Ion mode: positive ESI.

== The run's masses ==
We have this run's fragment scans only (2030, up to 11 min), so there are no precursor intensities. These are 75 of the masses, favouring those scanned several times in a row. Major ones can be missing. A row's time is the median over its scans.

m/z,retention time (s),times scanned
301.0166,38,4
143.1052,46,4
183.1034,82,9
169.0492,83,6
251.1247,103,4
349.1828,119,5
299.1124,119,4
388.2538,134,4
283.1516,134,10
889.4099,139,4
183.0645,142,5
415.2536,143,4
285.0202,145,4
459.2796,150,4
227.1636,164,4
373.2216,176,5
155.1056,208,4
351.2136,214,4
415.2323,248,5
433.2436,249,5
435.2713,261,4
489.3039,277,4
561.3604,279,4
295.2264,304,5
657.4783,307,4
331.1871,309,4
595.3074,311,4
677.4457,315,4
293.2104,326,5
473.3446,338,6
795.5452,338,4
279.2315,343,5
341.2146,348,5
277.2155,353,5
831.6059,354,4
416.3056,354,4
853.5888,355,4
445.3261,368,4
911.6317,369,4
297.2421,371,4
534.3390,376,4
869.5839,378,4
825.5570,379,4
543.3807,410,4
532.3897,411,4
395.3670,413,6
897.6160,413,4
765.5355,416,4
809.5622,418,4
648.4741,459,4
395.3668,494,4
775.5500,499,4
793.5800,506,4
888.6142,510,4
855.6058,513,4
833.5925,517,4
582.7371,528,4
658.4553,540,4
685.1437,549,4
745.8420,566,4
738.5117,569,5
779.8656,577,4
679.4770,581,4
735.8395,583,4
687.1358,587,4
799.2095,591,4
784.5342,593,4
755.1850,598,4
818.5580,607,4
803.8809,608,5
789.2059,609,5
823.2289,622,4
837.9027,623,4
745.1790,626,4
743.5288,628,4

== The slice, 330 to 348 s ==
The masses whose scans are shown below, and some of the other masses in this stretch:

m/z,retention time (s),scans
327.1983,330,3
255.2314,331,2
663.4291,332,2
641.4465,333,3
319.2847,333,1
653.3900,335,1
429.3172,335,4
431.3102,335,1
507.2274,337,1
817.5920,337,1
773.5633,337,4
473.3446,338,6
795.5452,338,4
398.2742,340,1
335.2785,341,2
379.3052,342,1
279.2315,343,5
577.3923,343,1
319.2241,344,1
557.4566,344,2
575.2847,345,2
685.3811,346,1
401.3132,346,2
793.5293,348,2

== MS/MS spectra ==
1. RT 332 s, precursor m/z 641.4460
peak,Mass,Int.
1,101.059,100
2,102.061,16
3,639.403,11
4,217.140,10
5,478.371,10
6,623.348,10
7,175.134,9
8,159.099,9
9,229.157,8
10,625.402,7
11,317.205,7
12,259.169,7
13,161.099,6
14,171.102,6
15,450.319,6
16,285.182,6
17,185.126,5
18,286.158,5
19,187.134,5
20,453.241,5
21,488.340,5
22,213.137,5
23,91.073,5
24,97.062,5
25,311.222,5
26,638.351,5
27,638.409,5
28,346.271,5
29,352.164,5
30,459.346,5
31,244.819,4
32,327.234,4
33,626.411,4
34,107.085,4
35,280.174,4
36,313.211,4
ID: Best ion formula, uncertain: C32H65O12+. Confidence 0.81.
Peak assignments: 285.182 C19H25O2+; 259.169 C17H23O2+; 229.157 C16H21O+; 107.085 C8H11+; 101.059 C5H9O2+

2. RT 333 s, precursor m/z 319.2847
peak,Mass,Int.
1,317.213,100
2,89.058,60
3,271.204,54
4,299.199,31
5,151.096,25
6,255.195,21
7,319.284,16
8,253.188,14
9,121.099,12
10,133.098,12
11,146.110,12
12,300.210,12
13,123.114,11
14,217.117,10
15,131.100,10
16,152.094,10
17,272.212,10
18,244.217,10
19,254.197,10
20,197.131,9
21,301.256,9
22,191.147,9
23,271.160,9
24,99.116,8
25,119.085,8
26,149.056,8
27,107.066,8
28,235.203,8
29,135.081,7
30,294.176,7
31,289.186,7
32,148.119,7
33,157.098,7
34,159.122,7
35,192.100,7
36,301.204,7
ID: Best ion formula, uncertain: C18H39O4+. This scan alone may not settle the call. Much of the strong signal is not assigned to this ion.

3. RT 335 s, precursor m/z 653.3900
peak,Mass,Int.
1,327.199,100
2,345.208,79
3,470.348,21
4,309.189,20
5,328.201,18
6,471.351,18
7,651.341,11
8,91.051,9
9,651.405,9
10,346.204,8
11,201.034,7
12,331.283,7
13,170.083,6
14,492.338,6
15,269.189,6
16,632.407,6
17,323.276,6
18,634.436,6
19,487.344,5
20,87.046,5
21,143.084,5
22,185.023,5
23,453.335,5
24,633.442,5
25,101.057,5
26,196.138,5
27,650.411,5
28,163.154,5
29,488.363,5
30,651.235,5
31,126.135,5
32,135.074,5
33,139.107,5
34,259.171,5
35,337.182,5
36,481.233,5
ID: Composition C36H61O6S2+; not identified further. This scan alone may not settle the call.

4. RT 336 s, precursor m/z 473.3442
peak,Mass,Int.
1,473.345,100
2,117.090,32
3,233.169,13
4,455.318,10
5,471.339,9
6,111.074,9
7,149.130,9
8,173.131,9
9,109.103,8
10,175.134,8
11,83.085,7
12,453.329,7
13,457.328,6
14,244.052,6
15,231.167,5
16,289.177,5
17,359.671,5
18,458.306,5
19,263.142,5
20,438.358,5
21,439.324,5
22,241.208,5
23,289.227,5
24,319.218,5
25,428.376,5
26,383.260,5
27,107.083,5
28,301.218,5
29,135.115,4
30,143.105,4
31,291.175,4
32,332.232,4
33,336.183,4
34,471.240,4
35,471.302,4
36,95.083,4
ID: By mass alone: 173.131 C13H17+, 83.085 C6H11+. Formula: undetermined. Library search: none.

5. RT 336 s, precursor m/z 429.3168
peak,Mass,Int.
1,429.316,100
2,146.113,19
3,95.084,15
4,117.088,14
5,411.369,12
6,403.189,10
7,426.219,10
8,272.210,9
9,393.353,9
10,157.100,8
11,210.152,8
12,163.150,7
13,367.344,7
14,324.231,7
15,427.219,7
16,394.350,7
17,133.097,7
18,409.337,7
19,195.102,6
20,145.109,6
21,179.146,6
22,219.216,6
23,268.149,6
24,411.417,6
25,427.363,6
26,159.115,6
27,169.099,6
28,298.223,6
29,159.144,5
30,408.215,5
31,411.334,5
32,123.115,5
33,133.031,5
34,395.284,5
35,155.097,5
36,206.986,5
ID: By mass alone: 169.099 C13H13+, 159.115 C12H15+, 157.100 C12H13+. Formula: undetermined. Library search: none.

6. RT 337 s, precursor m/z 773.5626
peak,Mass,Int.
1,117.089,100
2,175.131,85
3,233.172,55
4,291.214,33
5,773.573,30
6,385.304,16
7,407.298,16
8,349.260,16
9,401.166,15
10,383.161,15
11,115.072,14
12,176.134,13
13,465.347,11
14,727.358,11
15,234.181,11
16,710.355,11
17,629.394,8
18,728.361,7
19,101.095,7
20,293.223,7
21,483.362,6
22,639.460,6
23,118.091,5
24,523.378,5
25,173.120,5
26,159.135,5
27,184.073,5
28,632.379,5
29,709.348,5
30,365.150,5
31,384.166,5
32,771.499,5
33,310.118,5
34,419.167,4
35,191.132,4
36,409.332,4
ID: [M+H]+ of C39H80O14; best candidate, uncertain: CC(O)COC(C)COC(C)COC(C)COC(C)COC(C)COC(C)COC(C)COC(C)COC(C)COC(C)COC(C)COC(C)CO. This scan alone may not settle the call. Confidence 0.66.
Candidates for C39H80O14 [M+H]+, with the chance of each: CC(O)COC(C)COC(C)COC(C)COC(C)COC(C)COC(C)COC(C)COC(C)COC(C)COC(C)COC(C)COC(C)CO: 0.66; something else: 0.34
Peak assignments: 523.378 C27H55O9+; 407.298 C21H43O7+; 291.214 C15H31O5+; 175.131 C9H19O3+; 117.089 C6H13O2+; 101.095 C6H13O+

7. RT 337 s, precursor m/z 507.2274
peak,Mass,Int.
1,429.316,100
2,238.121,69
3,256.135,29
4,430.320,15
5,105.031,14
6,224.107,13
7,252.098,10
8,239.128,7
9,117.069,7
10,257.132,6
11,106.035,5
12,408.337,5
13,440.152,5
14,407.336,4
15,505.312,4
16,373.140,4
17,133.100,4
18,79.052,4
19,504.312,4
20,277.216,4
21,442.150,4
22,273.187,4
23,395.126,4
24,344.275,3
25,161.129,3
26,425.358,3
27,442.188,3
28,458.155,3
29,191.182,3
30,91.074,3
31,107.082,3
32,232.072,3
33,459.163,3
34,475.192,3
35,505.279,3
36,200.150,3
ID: [M+H]+ of C32H30N2O4, probably Asperphenamate, O=C(NC(COC(=O)C(Cc1ccccc1)NC(=O)c1ccccc1)Cc1ccccc1)c1ccccc1.

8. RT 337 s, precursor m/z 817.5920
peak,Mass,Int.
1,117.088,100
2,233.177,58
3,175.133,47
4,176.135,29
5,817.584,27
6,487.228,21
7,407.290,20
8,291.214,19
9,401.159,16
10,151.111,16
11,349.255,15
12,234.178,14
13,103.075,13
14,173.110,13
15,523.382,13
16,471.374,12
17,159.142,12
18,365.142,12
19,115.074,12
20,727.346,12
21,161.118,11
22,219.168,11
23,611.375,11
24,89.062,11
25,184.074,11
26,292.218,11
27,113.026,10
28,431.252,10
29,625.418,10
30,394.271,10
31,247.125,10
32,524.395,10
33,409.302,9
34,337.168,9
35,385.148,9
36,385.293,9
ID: By mass alone: 151.111 C10H15O+, 103.075 C5H11O2+. Formula: undetermined. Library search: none.

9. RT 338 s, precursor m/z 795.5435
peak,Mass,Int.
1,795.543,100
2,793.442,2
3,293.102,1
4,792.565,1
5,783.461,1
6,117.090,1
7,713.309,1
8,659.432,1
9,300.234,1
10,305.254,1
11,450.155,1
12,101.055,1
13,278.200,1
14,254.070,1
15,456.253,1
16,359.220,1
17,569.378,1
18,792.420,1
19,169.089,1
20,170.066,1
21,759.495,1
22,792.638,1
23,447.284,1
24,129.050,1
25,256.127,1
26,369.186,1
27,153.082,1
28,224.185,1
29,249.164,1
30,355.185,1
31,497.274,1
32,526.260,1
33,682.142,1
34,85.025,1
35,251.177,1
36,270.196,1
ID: Appears at about the same time as scan 6, and the two masses fit one molecule, C39H80O14, as [M+H]+ there and [M+Na]+ here. The ion is then C39H80NaO14+.

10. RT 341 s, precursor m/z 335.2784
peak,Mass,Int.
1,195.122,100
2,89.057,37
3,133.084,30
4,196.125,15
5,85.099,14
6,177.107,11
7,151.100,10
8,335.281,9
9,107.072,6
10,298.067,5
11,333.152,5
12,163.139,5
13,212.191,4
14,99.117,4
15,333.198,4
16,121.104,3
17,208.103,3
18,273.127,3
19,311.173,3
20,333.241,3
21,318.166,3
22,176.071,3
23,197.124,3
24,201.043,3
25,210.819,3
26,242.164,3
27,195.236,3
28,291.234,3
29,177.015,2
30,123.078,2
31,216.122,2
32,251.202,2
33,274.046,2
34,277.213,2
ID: Best ion formula, uncertain: C18H39O5+. This scan alone may not settle the call. Much of the strong signal is not assigned to this ion.

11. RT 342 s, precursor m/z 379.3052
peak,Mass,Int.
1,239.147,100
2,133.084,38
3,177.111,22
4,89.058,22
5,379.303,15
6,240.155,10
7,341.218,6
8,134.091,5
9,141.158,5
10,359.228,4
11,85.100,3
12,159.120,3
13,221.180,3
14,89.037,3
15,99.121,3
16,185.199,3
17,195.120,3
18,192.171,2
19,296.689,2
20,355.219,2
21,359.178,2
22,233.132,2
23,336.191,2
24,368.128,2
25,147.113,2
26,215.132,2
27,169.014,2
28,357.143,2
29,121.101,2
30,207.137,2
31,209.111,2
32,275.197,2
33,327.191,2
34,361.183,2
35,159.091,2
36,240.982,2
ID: C20H43O6+; most likely C20H42O6 as [M+H]+. No structure assigned. This scan alone may not settle the call. Confidence 0.77.
Candidates for C20H42O6 [M+H]+, with the chance of each: 2-[2-[2-[2-(2-decoxyethoxy)ethoxy]ethoxy]ethoxy]ethanol, CCCCCCCCCCOCCOCCOCCOCCOCCO: 0.27; CC(C)CCCCCCCOCCOCCOCCOCCOCCO: 0.11; CCCCCCC(C)CCOCCOCCOCCOCCOCCO: 0.03; something else: 0.59
Peak assignments: 379.303 C20H43O6+ precursor; 239.147 C10H23O6+; 177.111 C8H17O4+

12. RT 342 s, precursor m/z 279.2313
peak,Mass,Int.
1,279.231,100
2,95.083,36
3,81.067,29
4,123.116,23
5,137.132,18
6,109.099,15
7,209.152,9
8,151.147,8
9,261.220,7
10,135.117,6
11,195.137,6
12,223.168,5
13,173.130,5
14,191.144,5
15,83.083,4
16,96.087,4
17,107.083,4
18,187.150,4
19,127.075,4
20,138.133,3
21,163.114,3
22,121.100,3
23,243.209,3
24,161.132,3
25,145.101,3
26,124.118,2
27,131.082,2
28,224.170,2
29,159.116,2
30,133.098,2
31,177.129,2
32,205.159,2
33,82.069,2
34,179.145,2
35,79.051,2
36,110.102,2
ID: Composition C18H31O2+; not identified further. This scan alone may not settle the call.

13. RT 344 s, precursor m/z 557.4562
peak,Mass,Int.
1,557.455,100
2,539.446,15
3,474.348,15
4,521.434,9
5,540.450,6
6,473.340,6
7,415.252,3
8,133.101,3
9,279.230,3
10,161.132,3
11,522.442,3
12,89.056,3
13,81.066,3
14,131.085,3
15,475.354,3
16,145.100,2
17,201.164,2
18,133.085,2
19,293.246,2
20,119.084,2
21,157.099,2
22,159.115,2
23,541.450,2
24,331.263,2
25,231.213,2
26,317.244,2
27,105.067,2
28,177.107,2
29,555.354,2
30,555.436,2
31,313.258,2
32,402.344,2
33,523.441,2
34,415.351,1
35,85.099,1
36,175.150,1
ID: Best ion formula, uncertain: C36H61O4+.

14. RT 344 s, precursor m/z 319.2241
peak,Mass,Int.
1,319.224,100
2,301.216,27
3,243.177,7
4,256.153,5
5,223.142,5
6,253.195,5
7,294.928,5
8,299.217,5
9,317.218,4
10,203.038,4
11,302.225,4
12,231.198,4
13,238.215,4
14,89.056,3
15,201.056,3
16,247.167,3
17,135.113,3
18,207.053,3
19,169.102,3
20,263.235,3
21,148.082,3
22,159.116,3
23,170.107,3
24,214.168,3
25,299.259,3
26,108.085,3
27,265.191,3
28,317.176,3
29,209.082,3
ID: Best ion formula, uncertain: C18H32NaO3+.

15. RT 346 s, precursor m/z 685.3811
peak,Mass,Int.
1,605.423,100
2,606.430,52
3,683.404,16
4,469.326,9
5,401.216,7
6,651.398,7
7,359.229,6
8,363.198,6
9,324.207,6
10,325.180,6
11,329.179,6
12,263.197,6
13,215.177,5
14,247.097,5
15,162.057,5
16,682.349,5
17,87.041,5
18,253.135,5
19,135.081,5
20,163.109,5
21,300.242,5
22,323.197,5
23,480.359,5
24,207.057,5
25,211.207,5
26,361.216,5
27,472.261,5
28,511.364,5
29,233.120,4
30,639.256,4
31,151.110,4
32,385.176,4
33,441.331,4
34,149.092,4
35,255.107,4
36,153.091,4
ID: Best ion formula, uncertain: C30H62NaO13S+. This scan alone may not settle the call.

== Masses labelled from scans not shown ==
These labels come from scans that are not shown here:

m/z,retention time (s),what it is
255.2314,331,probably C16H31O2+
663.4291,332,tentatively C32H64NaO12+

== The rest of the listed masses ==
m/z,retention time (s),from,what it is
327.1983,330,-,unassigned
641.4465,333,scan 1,tentatively C32H65O12+
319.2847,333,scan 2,tentatively C18H39O4+ (the spectrum may be mixed)
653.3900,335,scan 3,probably C36H61O6S2+
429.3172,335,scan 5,unassigned
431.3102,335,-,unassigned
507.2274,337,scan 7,"likely Asperphenamate, C32H30N2O4 [M+H]+"
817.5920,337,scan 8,unassigned
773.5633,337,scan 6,"tentatively CC(O)COC(C)COC(C)COC(C)COC(C)COC(C)COC(C)COC(C)COC(C)COC(C)COC(C)COC(C)COC(C)CO, C39H80O14 [M+H]+, usually a lab contaminant"
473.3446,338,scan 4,unassigned
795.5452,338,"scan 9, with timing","probably [M+Na]+ of the molecule that gives 773.5633 (C39H80O14), usually a lab contaminant"
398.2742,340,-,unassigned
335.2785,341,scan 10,tentatively C18H39O5+ (the spectrum may be mixed)
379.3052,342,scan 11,probably C20H42O6 [M+H]+
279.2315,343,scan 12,probably C18H31O2+
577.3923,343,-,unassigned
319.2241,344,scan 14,tentatively C18H32NaO3+
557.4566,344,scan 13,tentatively C36H61O4+
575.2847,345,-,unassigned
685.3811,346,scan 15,tentatively C30H62NaO13S+
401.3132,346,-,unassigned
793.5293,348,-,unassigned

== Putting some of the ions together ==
- At 337 s, 2 masses probably come from one molecule, tentatively CC(O)COC(C)COC(C)COC(C)COC(C)COC(C)COC(C)COC(C)COC(C)COC(C)COC(C)COC(C)COC(C)CO (C39H80O14), usually a lab contaminant: 773.5633 [M+H]+ and 795.5452 [M+Na]+.